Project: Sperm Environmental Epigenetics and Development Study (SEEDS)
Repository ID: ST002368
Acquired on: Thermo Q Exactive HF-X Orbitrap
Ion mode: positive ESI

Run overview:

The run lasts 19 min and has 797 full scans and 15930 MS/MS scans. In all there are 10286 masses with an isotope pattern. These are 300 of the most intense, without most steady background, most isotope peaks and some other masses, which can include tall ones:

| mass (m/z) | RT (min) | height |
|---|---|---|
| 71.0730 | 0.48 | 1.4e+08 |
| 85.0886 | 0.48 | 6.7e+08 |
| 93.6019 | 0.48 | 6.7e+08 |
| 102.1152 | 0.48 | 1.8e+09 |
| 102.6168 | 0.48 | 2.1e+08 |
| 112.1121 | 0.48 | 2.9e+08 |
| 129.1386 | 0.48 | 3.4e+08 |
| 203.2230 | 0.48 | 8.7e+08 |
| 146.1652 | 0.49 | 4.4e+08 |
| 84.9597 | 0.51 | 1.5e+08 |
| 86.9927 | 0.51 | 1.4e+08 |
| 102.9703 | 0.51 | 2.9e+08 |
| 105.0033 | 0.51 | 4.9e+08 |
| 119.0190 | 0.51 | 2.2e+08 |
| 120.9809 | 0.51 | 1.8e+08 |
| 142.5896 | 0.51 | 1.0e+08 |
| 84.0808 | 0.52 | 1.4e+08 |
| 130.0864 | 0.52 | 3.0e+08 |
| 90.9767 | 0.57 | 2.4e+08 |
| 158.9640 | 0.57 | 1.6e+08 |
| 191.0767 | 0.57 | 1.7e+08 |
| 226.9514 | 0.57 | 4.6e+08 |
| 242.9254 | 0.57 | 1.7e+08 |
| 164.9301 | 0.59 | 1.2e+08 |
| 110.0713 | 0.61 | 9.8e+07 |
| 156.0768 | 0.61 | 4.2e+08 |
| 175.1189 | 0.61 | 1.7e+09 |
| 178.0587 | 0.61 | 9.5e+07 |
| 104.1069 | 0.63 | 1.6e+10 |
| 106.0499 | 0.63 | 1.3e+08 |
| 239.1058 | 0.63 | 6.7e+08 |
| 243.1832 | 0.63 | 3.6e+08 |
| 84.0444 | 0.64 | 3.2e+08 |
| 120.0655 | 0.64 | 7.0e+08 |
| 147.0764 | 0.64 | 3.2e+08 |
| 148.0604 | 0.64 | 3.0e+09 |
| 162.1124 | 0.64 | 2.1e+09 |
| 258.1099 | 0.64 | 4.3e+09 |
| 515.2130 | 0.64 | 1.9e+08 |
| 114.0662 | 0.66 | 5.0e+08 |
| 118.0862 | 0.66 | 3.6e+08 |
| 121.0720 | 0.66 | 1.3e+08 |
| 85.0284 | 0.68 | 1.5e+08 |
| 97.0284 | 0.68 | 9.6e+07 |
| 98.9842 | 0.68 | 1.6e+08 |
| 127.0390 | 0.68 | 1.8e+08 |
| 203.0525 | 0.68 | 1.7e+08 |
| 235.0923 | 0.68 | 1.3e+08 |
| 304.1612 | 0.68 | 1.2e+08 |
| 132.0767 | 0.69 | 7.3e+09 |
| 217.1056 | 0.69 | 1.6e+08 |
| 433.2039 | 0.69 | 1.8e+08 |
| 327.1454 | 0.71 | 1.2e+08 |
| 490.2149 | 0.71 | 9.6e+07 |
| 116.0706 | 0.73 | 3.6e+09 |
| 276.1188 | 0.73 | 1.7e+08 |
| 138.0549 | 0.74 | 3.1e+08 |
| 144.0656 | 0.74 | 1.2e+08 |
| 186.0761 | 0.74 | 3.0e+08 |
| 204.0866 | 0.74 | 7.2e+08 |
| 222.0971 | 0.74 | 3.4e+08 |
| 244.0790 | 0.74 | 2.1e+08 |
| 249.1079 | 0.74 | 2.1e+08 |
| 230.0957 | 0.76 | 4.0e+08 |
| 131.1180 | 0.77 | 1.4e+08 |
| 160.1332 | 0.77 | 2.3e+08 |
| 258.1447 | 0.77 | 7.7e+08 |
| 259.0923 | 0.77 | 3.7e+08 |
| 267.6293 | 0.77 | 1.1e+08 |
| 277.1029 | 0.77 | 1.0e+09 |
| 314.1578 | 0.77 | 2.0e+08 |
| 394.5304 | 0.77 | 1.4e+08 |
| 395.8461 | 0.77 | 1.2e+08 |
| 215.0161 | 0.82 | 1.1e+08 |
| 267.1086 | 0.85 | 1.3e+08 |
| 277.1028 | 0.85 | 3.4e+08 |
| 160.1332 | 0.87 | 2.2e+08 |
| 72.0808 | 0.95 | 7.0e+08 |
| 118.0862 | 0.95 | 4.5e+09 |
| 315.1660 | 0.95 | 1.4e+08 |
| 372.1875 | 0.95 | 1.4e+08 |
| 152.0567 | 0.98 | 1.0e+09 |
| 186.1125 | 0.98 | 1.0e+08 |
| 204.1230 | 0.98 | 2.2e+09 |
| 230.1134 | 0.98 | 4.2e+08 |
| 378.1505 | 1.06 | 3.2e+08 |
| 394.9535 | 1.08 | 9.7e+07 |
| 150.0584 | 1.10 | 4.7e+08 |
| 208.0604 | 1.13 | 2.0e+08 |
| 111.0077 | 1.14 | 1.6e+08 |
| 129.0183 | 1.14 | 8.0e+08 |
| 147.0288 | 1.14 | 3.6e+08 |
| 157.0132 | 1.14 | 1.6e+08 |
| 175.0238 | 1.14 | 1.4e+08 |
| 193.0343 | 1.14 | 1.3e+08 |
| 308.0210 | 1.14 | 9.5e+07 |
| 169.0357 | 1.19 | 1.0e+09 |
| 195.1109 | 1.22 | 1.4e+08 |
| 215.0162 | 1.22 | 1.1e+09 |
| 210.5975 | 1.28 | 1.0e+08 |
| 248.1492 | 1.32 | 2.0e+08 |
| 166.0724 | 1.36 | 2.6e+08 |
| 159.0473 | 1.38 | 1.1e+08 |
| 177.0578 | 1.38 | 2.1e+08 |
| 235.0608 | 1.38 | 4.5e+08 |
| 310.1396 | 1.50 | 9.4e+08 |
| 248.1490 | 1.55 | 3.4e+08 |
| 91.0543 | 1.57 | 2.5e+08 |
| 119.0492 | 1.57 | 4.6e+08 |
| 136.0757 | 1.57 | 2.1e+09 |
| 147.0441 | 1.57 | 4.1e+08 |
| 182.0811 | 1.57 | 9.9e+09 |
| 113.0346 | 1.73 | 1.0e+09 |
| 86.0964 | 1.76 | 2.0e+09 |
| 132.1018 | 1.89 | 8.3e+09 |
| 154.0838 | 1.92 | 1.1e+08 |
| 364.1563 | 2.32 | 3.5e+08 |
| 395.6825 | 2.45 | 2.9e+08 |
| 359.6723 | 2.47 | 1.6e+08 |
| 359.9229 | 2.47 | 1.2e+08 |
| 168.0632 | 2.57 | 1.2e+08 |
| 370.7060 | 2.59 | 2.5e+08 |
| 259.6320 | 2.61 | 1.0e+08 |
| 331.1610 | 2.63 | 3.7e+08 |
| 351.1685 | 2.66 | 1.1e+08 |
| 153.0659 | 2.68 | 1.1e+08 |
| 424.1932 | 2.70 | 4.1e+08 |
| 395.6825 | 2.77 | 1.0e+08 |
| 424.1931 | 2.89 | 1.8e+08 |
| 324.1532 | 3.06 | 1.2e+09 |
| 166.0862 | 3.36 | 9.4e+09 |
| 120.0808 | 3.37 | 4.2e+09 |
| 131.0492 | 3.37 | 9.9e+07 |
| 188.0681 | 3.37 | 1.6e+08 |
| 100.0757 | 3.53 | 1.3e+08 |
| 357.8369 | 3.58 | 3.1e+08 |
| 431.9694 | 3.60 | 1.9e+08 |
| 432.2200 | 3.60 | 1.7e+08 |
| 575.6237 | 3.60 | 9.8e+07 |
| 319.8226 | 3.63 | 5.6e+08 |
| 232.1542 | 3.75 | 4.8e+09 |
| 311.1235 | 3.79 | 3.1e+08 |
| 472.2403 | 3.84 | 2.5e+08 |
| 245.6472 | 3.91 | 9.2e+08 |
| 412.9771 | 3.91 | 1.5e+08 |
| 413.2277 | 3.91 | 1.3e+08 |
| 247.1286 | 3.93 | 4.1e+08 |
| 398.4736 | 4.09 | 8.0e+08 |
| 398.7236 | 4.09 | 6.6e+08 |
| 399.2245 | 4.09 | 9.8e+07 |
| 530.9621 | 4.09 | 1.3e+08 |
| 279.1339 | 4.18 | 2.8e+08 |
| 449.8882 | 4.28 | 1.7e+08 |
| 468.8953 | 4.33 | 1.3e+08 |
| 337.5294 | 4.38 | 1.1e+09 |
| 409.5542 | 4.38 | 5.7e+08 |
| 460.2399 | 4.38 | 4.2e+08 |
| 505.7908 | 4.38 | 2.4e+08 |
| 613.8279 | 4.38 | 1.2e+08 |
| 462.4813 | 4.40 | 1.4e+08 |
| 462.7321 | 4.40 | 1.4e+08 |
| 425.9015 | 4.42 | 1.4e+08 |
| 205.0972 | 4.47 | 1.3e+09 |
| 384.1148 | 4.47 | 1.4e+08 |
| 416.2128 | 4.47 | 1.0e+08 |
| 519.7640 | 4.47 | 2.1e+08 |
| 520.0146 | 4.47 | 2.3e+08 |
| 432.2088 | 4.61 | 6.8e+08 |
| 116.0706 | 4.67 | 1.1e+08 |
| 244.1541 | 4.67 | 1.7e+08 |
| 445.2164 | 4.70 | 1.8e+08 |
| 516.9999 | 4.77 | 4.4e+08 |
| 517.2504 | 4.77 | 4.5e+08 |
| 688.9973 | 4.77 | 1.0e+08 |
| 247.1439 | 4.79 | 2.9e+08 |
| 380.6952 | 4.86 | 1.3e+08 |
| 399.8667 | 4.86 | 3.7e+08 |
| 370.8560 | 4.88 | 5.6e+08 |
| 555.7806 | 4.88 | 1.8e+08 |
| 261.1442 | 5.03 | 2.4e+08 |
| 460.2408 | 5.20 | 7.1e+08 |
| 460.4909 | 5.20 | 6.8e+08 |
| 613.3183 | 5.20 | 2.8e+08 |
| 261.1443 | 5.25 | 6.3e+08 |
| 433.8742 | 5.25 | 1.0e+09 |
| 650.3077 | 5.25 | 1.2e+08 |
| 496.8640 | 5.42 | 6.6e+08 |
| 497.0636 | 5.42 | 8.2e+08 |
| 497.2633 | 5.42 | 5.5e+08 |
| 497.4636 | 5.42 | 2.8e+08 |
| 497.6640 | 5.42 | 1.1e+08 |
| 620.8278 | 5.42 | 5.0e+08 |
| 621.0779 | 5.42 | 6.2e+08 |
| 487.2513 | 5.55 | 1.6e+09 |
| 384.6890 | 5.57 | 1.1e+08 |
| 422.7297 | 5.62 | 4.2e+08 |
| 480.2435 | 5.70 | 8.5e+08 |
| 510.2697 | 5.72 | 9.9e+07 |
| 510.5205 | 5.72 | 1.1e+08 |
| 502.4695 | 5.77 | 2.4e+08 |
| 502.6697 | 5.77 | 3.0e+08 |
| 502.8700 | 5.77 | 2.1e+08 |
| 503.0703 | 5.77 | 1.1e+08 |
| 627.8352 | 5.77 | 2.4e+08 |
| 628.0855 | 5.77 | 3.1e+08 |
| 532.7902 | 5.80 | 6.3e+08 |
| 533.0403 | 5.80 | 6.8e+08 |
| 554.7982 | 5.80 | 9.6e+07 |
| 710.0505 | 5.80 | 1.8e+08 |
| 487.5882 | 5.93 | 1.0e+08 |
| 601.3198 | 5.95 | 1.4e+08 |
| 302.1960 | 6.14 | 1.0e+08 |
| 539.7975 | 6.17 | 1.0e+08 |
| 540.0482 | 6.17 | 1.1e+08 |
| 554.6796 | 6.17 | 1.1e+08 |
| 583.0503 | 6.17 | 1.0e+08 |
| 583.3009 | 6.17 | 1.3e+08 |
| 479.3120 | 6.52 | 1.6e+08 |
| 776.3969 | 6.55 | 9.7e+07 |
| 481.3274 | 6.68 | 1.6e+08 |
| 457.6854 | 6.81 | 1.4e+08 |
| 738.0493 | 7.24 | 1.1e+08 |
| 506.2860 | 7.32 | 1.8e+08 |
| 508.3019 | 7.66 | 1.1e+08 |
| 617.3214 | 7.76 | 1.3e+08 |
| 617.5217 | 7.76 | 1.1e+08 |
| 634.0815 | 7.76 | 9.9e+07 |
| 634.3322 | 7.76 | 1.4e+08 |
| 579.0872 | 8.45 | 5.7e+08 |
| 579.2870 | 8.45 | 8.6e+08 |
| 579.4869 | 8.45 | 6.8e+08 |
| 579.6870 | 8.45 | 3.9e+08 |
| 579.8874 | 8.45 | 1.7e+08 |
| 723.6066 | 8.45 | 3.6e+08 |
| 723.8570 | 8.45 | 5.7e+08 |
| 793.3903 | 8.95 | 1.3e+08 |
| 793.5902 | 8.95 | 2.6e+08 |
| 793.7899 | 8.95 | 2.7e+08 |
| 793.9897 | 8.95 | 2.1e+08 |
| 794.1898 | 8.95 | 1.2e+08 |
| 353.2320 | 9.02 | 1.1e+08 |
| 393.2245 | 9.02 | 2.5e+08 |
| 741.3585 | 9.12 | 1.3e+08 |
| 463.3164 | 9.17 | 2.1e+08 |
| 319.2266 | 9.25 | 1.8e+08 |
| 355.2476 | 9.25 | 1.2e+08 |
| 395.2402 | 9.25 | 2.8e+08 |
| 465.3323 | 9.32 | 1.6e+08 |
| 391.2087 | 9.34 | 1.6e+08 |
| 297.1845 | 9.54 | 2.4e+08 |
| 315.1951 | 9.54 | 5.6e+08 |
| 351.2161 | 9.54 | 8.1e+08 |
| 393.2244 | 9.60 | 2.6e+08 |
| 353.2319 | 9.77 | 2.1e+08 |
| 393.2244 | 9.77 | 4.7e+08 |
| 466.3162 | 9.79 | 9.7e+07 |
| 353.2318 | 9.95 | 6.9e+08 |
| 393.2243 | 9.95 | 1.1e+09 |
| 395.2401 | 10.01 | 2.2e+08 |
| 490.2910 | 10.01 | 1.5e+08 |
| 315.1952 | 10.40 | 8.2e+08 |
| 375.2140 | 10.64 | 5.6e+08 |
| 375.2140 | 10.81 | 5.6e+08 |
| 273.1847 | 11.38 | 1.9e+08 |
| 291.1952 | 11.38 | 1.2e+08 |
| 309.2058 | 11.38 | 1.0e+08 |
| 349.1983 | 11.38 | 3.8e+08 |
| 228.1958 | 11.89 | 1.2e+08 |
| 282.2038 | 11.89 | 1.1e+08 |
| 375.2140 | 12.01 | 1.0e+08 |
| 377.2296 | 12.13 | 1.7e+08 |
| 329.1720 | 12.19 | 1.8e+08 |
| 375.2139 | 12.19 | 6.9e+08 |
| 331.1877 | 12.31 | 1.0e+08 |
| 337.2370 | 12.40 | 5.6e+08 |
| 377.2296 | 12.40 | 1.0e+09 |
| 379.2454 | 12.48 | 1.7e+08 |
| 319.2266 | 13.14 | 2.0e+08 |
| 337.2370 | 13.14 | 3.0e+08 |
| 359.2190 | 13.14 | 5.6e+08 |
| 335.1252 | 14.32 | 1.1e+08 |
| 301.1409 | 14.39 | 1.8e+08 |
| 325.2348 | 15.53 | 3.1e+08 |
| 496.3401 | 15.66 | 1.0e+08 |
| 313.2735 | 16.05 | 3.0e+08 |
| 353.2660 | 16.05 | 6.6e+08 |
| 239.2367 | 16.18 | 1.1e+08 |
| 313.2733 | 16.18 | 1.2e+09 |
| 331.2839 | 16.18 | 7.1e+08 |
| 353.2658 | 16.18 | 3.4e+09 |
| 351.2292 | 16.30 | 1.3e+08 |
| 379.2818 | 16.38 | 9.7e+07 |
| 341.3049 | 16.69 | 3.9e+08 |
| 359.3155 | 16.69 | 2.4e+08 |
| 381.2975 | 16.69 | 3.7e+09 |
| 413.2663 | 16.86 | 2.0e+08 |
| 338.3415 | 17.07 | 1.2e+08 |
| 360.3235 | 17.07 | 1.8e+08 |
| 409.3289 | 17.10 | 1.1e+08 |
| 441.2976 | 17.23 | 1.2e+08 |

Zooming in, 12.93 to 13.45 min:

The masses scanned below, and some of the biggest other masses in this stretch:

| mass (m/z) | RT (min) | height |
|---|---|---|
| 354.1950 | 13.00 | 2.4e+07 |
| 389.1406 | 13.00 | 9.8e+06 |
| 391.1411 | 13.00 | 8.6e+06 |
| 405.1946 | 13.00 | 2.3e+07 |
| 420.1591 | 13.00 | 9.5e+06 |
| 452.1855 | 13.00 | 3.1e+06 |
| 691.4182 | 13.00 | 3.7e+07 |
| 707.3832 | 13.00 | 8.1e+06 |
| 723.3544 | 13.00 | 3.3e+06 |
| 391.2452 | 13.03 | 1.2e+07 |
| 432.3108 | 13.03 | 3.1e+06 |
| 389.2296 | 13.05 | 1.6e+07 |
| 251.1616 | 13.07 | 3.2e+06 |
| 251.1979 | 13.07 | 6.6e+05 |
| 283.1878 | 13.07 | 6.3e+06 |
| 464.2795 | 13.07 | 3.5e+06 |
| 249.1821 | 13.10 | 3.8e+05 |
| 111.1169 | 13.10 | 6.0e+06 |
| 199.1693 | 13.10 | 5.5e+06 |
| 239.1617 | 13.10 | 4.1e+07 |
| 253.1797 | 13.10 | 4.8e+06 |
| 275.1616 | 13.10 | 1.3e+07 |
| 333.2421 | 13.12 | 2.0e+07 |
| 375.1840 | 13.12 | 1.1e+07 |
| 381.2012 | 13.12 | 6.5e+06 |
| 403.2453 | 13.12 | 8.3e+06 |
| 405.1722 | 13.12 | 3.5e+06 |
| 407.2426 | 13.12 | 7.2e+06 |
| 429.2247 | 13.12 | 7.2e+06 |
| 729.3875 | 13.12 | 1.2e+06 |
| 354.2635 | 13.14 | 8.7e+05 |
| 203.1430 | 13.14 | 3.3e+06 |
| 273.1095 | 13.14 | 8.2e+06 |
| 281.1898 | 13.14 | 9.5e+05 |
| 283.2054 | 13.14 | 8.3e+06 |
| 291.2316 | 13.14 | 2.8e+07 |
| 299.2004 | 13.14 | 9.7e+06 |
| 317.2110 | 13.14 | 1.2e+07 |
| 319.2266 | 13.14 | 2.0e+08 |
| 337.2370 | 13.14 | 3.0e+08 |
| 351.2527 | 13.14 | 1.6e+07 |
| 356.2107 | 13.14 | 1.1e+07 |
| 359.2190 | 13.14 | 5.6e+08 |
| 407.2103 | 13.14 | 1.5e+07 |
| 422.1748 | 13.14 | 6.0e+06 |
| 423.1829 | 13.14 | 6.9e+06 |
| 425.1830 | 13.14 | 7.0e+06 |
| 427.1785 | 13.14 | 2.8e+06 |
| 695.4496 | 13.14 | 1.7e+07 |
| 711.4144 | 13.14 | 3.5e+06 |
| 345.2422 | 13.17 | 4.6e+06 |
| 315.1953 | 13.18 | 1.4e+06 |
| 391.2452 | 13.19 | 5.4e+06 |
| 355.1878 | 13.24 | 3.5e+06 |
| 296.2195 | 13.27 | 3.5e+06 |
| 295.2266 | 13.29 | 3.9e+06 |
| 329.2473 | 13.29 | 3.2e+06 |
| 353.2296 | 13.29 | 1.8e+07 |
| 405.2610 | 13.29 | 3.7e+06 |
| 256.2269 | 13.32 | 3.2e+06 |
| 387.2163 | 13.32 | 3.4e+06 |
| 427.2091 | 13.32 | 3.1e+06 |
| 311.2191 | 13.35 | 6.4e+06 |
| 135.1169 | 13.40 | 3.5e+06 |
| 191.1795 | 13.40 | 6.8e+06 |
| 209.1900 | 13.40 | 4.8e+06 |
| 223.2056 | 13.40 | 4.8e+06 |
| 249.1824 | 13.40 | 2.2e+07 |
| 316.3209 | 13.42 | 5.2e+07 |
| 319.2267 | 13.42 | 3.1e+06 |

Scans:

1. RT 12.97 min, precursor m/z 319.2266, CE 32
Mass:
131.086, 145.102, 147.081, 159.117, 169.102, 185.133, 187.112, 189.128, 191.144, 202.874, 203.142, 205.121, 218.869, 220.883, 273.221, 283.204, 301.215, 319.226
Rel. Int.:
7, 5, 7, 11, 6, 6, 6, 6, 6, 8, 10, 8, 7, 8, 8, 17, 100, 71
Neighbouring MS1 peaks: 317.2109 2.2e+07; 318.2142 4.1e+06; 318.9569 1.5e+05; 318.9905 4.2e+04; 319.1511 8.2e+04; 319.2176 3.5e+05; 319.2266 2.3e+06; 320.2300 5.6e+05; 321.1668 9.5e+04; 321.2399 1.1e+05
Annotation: The ion is C20H31O3+.

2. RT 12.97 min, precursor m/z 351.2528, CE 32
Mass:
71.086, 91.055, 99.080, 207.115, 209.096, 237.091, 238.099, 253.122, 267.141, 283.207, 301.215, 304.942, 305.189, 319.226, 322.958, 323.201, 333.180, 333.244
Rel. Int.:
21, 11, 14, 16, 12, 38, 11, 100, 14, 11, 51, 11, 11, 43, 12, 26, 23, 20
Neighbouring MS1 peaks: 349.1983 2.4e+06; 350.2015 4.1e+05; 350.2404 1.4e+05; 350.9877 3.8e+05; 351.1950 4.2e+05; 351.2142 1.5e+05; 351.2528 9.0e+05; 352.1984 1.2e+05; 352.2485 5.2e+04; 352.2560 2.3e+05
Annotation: Ion C21H35O4+, likely [M+H]+ of C21H34O4; structure open. The spectrum may be mixed.

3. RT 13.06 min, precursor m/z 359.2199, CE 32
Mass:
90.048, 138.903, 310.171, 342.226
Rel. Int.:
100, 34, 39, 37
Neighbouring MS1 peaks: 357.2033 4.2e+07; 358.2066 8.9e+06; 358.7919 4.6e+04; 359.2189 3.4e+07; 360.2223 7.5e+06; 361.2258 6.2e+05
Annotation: The ion is C20H32NaO4+. This ion alone may not settle the call. Some main peaks are unassigned, so the spectrum may be mixed.

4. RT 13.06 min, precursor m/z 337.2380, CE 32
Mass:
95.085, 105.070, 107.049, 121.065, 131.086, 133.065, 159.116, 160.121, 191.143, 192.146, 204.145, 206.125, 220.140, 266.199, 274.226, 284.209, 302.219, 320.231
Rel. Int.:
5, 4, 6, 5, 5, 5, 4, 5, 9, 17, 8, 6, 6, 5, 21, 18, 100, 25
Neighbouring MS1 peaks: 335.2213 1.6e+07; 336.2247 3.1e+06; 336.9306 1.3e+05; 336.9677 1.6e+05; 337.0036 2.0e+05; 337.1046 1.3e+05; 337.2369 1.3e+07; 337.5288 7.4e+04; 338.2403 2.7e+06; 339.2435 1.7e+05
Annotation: Appears at about the same time as scan 3, and together they fit one molecule, C20H32O4, as [M+Na]+ there and [M+H]+ here. Without that clue: Small ions: 121.065 C8H9O+, 107.049 C7H7O+. No formula scored well. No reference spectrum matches.

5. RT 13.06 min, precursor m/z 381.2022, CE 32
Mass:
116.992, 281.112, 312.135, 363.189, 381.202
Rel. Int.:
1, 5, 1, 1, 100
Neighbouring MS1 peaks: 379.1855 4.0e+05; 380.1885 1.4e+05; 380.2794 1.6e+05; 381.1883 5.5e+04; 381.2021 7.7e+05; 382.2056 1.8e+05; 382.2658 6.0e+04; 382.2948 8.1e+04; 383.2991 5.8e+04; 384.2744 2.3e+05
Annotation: Elutes with scan 3, and together they fit one molecule, C20H32O4, as [M+Na]+ there and [M+2Na-H]+ here. From this scan alone: Tentative composition C22H30NaO4+. A better scan would help confirm this.

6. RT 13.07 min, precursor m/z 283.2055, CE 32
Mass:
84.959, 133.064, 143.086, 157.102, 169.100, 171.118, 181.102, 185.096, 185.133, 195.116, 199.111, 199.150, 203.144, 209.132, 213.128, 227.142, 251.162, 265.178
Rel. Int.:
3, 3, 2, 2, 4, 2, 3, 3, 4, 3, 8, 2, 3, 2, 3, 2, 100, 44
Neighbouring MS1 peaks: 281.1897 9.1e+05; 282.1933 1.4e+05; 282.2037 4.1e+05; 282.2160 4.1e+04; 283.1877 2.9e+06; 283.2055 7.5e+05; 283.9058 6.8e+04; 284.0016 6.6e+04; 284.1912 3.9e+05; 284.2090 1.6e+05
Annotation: The ion is C20H27O+. A better scan would help confirm this. Some main peaks are unassigned, so the spectrum may be mixed. The spectrum may be mixed.

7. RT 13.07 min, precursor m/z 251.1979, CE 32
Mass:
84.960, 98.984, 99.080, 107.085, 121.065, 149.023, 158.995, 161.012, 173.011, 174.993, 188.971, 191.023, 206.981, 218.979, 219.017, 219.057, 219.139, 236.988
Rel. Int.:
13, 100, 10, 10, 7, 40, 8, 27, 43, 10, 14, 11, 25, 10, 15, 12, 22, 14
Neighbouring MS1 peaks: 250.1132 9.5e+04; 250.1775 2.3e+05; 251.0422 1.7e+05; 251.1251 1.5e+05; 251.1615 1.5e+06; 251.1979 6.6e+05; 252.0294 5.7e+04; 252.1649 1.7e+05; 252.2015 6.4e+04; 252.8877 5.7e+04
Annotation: Small ions: 99.080 C6H11O+. No formula scored well. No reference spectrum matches. The spectrum may be mixed.

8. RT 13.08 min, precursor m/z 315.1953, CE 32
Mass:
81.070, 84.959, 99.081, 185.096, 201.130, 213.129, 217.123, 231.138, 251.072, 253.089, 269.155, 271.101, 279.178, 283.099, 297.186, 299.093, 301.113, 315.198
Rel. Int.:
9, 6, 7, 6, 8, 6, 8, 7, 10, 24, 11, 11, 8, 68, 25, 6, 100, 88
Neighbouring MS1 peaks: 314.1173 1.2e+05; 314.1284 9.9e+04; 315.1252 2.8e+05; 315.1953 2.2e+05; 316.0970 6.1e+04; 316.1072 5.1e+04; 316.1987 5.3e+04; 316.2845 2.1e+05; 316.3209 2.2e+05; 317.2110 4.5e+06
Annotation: Small ions: 99.081 C6H11O+, 81.070 C6H9+. No formula scored well. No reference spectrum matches. The spectrum may be mixed.

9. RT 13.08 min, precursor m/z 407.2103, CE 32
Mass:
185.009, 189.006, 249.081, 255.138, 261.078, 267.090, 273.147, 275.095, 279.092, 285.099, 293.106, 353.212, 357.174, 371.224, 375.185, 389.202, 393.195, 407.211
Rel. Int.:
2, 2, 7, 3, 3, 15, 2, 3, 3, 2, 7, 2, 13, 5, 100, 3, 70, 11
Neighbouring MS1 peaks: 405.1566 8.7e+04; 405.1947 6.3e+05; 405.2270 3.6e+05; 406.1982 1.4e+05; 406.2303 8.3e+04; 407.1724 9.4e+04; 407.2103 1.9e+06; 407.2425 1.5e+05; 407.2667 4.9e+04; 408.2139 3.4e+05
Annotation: Likely metal adduct ion. (p = 0.52)

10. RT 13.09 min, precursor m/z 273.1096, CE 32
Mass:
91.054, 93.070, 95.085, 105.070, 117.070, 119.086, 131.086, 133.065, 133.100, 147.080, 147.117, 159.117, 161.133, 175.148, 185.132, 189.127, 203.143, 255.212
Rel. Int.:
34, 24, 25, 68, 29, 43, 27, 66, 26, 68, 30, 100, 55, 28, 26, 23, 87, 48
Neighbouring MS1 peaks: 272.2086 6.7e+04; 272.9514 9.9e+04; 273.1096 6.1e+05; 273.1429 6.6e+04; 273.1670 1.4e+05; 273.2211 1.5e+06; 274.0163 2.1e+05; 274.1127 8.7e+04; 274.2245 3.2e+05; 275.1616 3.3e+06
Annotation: Tentatively Dipropyl phthalate, CCCOC(=O)c1ccccc1C(=O)OCCC or a related isomer (C14H18O4, [M+Na]+). (p = 0.68) Class: Benzene and substituted derivatives. This ion alone may not settle the call. The spectrum may be mixed.
Assigned peaks:
m/z 189.127 C13H17O+ (CHNaO3 lost)
m/z 161.133 C12H17+
m/z 159.117 C12H15+
m/z 147.117 C11H15+
m/z 147.080 C10H11O+
m/z 133.065 C9H9O+
m/z 131.086 C10H11+
m/z 119.086 C9H11+
m/z 117.070 C9H9+
m/z 105.070 C8H9+
m/z 95.085 C7H11+
m/z 93.070 C7H9+
m/z 91.054 C7H7+

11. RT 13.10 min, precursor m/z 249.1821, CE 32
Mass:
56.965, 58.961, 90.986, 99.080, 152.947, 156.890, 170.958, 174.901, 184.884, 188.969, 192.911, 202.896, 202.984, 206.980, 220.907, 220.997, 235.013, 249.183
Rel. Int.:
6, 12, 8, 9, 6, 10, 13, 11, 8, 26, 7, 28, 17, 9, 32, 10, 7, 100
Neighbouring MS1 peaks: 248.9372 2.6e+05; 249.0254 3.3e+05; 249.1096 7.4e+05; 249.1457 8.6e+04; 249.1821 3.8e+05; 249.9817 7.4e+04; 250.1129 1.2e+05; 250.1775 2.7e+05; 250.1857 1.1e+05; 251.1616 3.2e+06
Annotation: Likely inorganic or metal-containing ion. (p = 0.80) The spectrum may be mixed.

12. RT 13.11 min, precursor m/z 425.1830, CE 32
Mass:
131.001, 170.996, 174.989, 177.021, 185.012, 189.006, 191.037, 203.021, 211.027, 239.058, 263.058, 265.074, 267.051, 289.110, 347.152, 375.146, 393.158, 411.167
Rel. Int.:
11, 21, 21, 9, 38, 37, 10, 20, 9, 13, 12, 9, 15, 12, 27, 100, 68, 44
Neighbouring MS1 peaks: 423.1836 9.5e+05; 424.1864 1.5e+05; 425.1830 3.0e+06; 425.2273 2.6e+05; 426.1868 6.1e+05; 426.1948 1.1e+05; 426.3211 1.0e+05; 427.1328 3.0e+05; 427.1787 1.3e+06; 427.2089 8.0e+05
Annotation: Mass differences fit CH4O to 393.158. No formula scored well. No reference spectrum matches.

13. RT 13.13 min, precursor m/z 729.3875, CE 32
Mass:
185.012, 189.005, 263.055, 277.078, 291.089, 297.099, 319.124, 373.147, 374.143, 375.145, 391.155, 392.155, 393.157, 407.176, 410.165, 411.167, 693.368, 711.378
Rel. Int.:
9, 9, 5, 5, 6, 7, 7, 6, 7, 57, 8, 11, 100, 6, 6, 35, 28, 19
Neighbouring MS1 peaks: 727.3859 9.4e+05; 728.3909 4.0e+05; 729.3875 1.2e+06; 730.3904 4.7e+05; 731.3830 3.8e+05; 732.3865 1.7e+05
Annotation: Mass differences fit H2O to 711.378, 2 H2O to 693.368. Candidate ion formulas, none certain: C40H58ClN2O8+ 0.13. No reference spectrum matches.

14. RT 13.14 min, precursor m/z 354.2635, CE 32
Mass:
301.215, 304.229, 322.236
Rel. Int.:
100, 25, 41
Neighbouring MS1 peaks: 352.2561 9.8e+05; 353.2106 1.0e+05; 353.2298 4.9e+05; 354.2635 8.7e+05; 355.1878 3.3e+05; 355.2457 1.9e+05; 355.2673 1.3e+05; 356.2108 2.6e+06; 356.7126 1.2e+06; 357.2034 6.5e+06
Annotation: The ion is C20H36NO4+. This ion alone may not settle the call.

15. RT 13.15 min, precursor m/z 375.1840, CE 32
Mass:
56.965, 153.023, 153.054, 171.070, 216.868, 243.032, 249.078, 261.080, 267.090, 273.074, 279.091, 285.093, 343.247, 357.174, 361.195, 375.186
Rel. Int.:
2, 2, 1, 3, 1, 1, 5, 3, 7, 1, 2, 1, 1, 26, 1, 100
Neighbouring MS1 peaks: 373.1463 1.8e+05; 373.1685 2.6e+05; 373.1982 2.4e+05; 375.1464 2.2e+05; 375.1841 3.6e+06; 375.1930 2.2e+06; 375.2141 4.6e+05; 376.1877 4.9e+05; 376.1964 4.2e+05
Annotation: Likely metal adduct ion. A better scan would help confirm this. (p = 0.70)

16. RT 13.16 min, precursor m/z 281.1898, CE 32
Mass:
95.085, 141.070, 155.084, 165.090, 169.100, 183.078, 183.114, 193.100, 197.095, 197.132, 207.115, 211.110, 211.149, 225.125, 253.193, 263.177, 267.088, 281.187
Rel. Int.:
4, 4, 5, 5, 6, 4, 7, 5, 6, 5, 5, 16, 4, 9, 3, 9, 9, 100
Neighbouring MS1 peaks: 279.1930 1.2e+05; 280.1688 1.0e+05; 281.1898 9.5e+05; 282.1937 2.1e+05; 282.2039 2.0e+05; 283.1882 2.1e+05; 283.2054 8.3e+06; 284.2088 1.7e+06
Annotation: Small ions: 141.070 C11H9+. No formula scored well. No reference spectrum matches.

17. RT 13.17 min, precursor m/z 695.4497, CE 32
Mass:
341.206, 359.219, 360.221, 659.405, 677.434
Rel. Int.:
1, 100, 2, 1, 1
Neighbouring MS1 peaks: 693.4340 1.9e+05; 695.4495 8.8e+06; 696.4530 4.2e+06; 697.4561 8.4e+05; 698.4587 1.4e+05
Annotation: Comes out with scan 3, and together they fit one molecule, C20H32O4, as [M+Na]+ there and [2M+Na]+ here. That would make the ion C40H64NaO8+.
Assigned peaks:
m/z 359.219 C20H32NaO4+

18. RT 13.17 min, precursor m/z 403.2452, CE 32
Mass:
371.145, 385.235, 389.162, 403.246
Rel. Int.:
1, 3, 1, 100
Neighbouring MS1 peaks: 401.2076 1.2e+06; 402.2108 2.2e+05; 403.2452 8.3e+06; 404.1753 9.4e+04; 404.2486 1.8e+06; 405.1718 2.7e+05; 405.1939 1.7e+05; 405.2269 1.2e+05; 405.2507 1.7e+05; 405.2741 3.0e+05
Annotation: Tentatively 16,16-dimethyl Prostaglandin E2, CCCCC(C)(C)C(O)C=CC1C(O)CC(=O)C1CC=CCCCC(=O)O or a related isomer (C22H36O5, [M+Na]+). (p = 0.69). Class: Fatty Acyls.
Assigned peaks:
m/z 403.246 C22H36NaO5+ (precursor)
m/z 385.235 C22H34NaO4+ (H2O lost)
Structure candidates for C22H36O5 [M+Na]+, most likely first:
16,16-dimethyl Prostaglandin E2, CCCCC(C)(C)C(O)C=CC1C(O)CC(=O)C1CC=CCCCC(=O)O (0.21)
Limaprost, CCCCC(C)CC(O)C=CC1C(O)CC(=O)C1CCCCC=CC(=O)O (0.18)
CCCCCC(C)(O)C=CC1C(O)CC(=O)C1CC=CCCCC(=O)OC (0.06)
Enisoprost, CCCCC(C)(O)CC=CC1C(O)CC(=O)C1CCC=CCCC(=O)OC (0.05)
1a,1b-dihomo-PGE2 (LMFA03010155), CCCCCC(O)C=CC1C(O)CC(=O)C1CC=CCCCCCC(=O)O (0.05)
none of these (0.45)

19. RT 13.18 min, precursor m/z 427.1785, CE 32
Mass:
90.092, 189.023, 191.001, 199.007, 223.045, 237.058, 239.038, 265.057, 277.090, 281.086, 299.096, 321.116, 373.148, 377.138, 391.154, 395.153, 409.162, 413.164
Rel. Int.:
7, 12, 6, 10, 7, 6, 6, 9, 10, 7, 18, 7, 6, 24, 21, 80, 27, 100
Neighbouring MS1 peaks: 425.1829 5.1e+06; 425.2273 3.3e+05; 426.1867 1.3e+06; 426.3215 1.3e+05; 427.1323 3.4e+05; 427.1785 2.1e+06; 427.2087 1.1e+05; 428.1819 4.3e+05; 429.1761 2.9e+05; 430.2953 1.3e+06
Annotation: Mass differences fit CH4O to 395.153. Small ions: 90.092 C4H12NO+. No formula scored well. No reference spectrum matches.

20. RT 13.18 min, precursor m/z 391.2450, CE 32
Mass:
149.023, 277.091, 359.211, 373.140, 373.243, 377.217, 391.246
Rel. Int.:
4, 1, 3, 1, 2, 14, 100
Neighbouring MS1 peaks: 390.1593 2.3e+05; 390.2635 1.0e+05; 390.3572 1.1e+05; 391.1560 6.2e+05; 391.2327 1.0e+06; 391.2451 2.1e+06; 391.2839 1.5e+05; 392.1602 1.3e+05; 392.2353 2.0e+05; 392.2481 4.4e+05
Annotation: The ion is C21H36NaO5+. A better scan would help confirm this.

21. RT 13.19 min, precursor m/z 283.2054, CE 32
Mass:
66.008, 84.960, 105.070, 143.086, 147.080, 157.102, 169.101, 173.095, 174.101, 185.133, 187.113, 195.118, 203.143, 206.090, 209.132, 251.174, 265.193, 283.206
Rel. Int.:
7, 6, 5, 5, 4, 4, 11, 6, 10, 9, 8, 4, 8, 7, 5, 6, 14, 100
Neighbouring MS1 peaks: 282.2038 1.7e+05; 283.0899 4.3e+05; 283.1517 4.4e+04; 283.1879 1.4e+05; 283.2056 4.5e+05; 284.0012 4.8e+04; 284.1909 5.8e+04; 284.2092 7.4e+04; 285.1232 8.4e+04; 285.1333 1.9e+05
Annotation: The ion is C20H27O+. Possibly formed in the source. (p = 1.00) The spectrum may be mixed.
Assigned peaks:
m/z 283.206 C20H27O+ (precursor)
m/z 209.132 C16H17+ (C4H10O lost)
m/z 203.143 C14H19O+ (C6H8 lost)
m/z 195.118 C15H15+ (C5H12O lost)
m/z 187.113 C13H15O+ (C7H12 lost)
m/z 185.133 C14H17+ (C6H10O lost)
m/z 173.095 C12H13O+
m/z 169.101 C13H13+
m/z 147.080 C10H11O+
m/z 143.086 C11H11+
m/z 105.070 C8H9+

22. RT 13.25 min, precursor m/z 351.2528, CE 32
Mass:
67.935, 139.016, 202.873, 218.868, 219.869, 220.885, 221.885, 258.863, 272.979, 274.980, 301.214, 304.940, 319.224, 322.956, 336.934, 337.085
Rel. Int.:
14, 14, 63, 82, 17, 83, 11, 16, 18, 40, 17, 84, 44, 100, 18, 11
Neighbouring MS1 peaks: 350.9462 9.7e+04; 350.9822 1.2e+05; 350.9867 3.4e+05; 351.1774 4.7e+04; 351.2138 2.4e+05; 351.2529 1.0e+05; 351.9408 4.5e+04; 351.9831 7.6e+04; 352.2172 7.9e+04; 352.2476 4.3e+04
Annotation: The ion is C21H35O4+. A better scan would help confirm this. The spectrum may be mixed.

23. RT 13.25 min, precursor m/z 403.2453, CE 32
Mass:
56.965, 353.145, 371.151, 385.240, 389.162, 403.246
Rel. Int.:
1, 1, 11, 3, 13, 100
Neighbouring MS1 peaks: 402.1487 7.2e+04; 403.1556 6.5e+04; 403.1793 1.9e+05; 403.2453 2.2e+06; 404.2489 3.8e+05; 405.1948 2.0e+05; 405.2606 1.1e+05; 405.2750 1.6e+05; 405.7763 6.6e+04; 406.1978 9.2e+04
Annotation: The ion is C22H36NaO5+. A better scan would help confirm this.

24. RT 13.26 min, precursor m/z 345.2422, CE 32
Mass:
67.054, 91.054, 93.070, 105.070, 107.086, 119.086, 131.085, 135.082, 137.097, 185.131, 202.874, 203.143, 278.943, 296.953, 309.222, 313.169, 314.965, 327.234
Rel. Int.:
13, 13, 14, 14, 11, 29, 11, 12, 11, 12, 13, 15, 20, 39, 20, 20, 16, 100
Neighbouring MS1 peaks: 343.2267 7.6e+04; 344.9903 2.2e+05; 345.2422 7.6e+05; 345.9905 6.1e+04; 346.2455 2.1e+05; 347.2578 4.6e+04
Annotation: Mass differences fit 2 H2O to 309.222. Small ions: 137.097 C9H13O+, 131.085 C10H11+, 119.086 C9H11+, 107.086 C8H11+, 105.070 C8H9+, 93.070 C7H9+, 91.054 C7H7+, 67.054 C5H7+. No formula scored well. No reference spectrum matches.

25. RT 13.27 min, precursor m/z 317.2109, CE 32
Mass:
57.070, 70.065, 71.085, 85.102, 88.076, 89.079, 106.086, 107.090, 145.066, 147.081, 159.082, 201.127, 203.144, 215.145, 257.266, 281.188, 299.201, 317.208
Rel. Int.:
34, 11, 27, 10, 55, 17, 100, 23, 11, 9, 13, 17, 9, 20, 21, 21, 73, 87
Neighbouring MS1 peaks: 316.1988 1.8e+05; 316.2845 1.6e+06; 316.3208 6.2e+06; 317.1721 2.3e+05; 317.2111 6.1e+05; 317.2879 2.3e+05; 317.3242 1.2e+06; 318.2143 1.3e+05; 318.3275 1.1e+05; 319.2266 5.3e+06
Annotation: Mass differences fit H2O to 299.201. Small ions: 106.086 C4H12NO2+, 88.076 C4H10NO+, 71.085 C5H11+, 70.065 C4H8N+, 57.070 C4H9+. No formula scored well. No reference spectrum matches. The spectrum may be mixed.

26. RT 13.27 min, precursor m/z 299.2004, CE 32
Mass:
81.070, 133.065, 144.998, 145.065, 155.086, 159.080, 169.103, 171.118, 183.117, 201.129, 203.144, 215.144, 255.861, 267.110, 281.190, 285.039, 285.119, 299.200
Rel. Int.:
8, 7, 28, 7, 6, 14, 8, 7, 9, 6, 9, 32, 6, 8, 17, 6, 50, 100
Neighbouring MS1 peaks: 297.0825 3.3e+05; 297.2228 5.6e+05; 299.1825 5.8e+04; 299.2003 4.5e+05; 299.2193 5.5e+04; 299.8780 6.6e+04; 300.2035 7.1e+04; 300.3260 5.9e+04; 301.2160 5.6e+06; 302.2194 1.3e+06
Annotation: The ion is C20H27O2+. A better scan would help confirm this. (p = 0.93).
Assigned peaks:
m/z 299.200 C20H27O2+ (precursor)
m/z 281.190 C20H25O+ (H2O lost)
m/z 215.144 C15H19O+ (C5H8O lost)
m/z 203.144 C14H19O+ (C6H8O lost)
m/z 183.117 C14H15+
m/z 171.118 C13H15+
m/z 159.080 C11H11O+
m/z 155.086 C12H11+
m/z 145.065 C10H9O+
m/z 133.065 C9H9O+
m/z 81.070 C6H9+

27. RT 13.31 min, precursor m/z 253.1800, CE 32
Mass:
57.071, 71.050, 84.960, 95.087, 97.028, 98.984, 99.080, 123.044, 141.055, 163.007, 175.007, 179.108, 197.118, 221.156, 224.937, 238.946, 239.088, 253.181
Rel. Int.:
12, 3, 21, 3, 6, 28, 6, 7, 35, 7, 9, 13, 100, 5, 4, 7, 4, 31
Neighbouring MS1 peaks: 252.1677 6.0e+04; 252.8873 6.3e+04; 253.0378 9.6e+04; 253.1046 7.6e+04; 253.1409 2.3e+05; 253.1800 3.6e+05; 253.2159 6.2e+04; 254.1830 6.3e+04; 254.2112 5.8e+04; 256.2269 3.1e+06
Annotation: Tentative composition C15H25O3+. (p = 0.66) The spectrum may be mixed.
Assigned peaks:
m/z 253.181 C15H25O3+ (precursor)
m/z 197.118 C11H17O3+ (C4H8 lost)
m/z 141.055 C7H9O3+
m/z 123.044 C7H7O2+
m/z 99.080 C6H11O+
m/z 97.028 C5H5O2+
m/z 57.071 C4H9+

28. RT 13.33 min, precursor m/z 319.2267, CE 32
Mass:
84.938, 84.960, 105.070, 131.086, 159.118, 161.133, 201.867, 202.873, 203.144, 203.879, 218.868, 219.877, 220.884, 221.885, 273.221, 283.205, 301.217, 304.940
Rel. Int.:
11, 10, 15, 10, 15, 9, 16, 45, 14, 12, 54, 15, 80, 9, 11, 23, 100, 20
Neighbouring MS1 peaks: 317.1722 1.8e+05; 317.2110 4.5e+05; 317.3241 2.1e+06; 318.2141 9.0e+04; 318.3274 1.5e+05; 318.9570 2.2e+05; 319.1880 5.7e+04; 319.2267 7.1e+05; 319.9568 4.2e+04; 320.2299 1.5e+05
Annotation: Mass differences fit H2O to 301.217, 2 H2O to 283.205, CH2O2 to 273.221. Small ions: 161.133 C12H17+, 131.086 C10H11+, 105.070 C8H9+. No formula scored well. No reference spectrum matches.

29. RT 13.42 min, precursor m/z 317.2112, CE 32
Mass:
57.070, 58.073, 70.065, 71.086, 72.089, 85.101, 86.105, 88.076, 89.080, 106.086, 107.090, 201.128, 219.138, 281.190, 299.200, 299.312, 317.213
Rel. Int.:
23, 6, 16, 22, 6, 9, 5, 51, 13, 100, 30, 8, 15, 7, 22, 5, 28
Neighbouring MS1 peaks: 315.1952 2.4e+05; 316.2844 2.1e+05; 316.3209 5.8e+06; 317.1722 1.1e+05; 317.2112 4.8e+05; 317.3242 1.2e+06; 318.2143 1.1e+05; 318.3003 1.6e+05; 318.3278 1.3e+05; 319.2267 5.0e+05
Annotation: Small ions: 106.086 C4H12NO2+, 88.076 C4H10NO+, 85.101 C6H13+, 71.086 C5H11+, 70.065 C4H8N+, 57.070 C4H9+. Commonly read as 70.065 (proline immonium), though other structures fit. No formula scored well. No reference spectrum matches. The spectrum may be mixed.

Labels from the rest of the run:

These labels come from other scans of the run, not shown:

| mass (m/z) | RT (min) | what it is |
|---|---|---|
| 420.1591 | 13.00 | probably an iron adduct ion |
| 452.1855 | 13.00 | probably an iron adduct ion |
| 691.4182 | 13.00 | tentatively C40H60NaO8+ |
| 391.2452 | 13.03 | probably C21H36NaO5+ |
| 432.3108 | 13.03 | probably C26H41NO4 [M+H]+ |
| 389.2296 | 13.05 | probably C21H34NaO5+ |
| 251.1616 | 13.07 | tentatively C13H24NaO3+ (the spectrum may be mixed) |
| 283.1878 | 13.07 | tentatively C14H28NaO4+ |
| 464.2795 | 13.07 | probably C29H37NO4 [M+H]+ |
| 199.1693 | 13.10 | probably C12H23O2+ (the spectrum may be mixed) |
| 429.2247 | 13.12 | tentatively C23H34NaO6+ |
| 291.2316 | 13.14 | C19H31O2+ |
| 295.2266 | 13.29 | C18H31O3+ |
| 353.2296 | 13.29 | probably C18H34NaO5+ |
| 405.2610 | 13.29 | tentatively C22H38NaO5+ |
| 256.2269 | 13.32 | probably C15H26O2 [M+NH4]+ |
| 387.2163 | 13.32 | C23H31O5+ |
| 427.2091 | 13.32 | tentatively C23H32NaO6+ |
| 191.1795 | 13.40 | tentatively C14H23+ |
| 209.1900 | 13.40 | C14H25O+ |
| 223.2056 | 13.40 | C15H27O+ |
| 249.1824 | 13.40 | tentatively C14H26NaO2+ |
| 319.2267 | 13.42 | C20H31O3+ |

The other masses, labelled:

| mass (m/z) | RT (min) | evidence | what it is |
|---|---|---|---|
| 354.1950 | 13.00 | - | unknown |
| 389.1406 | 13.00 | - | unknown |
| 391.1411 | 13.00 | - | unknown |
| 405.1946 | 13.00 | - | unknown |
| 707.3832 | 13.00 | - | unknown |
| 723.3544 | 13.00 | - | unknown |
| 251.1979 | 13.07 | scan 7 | unknown |
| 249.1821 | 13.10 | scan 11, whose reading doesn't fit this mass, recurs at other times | unknown (perhaps background, or a peak's tail) |
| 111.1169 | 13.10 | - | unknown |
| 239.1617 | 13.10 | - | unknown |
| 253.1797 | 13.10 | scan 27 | tentatively C15H25O3+ (the spectrum may be mixed) |
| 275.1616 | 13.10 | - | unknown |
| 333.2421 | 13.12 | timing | probably [M+H-H2O]+ of the molecule that gives 351.2527 (C21H34O4) |
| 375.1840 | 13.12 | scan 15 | probably a metal adduct ion |
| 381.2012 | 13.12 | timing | probably [M+2Na-H]+ of the molecule that gives 359.2190 (C20H32O4) |
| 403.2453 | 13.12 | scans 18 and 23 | tentatively 16,16-dimethyl Prostaglandin E2 or an isomer, C22H36O5 [M+Na]+ |
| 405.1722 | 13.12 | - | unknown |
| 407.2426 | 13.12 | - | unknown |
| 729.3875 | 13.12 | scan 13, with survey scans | probably an isotope peak of 727.3862 |
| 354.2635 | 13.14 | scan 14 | probably C20H36NO4+ |
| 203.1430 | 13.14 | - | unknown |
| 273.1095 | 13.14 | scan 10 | tentatively Dipropyl phthalate or an isomer, C14H18O4 [M+Na]+ (the spectrum may be mixed), usually a lab contaminant |
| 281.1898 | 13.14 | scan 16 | unknown |
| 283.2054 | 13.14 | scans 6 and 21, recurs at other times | probably C20H27O+ (the spectrum may be mixed) (perhaps background, or a peak's tail) |
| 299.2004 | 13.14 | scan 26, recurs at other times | probably C20H27O2+ (perhaps background, or a peak's tail) |
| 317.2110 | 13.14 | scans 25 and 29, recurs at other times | unknown (perhaps background, or a peak's tail) |
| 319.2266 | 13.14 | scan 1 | probably C20H31O3+ |
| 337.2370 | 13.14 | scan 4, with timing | probably [M+H]+ of the molecule that gives 359.2190 (C20H32O4) |
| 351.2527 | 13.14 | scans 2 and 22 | probably C21H34O4 [M+H]+ (the spectrum may be mixed) |
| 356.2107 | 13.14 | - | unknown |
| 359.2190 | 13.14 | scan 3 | probably C20H32NaO4+ (the spectrum may be mixed), which with 337.2370, 381.2012 and 695.4496 fits [M+Na]+ of C20H32O4 |
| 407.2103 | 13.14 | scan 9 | probably a metal adduct ion |
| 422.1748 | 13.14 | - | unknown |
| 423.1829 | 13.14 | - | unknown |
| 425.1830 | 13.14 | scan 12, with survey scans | probably an isotope peak of 423.1829 |
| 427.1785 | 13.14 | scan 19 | unknown |
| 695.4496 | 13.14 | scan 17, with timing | probably [2M+Na]+ of the molecule that gives 359.2190 (C20H32O4) |
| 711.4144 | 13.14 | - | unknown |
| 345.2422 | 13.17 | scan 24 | unknown |
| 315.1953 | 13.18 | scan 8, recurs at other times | unknown (perhaps background, or a peak's tail) |
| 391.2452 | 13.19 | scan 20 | probably C21H36NaO5+ |
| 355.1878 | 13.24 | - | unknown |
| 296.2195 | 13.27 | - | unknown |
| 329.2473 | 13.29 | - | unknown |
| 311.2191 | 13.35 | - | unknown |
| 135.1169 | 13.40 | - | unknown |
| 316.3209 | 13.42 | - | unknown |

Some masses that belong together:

- At 13.14 min, 2 masses probably come from one molecule, C21H34O4: 351.2527 [M+H]+ and 333.2421 [M+H-H2O]+.
- At 13.14 min, 4 masses probably come from one molecule, C20H32O4: 359.2190 [M+Na]+, 337.2370 [M+H]+, 381.2012 [M+2Na-H]+ and 695.4496 [2M+Na]+.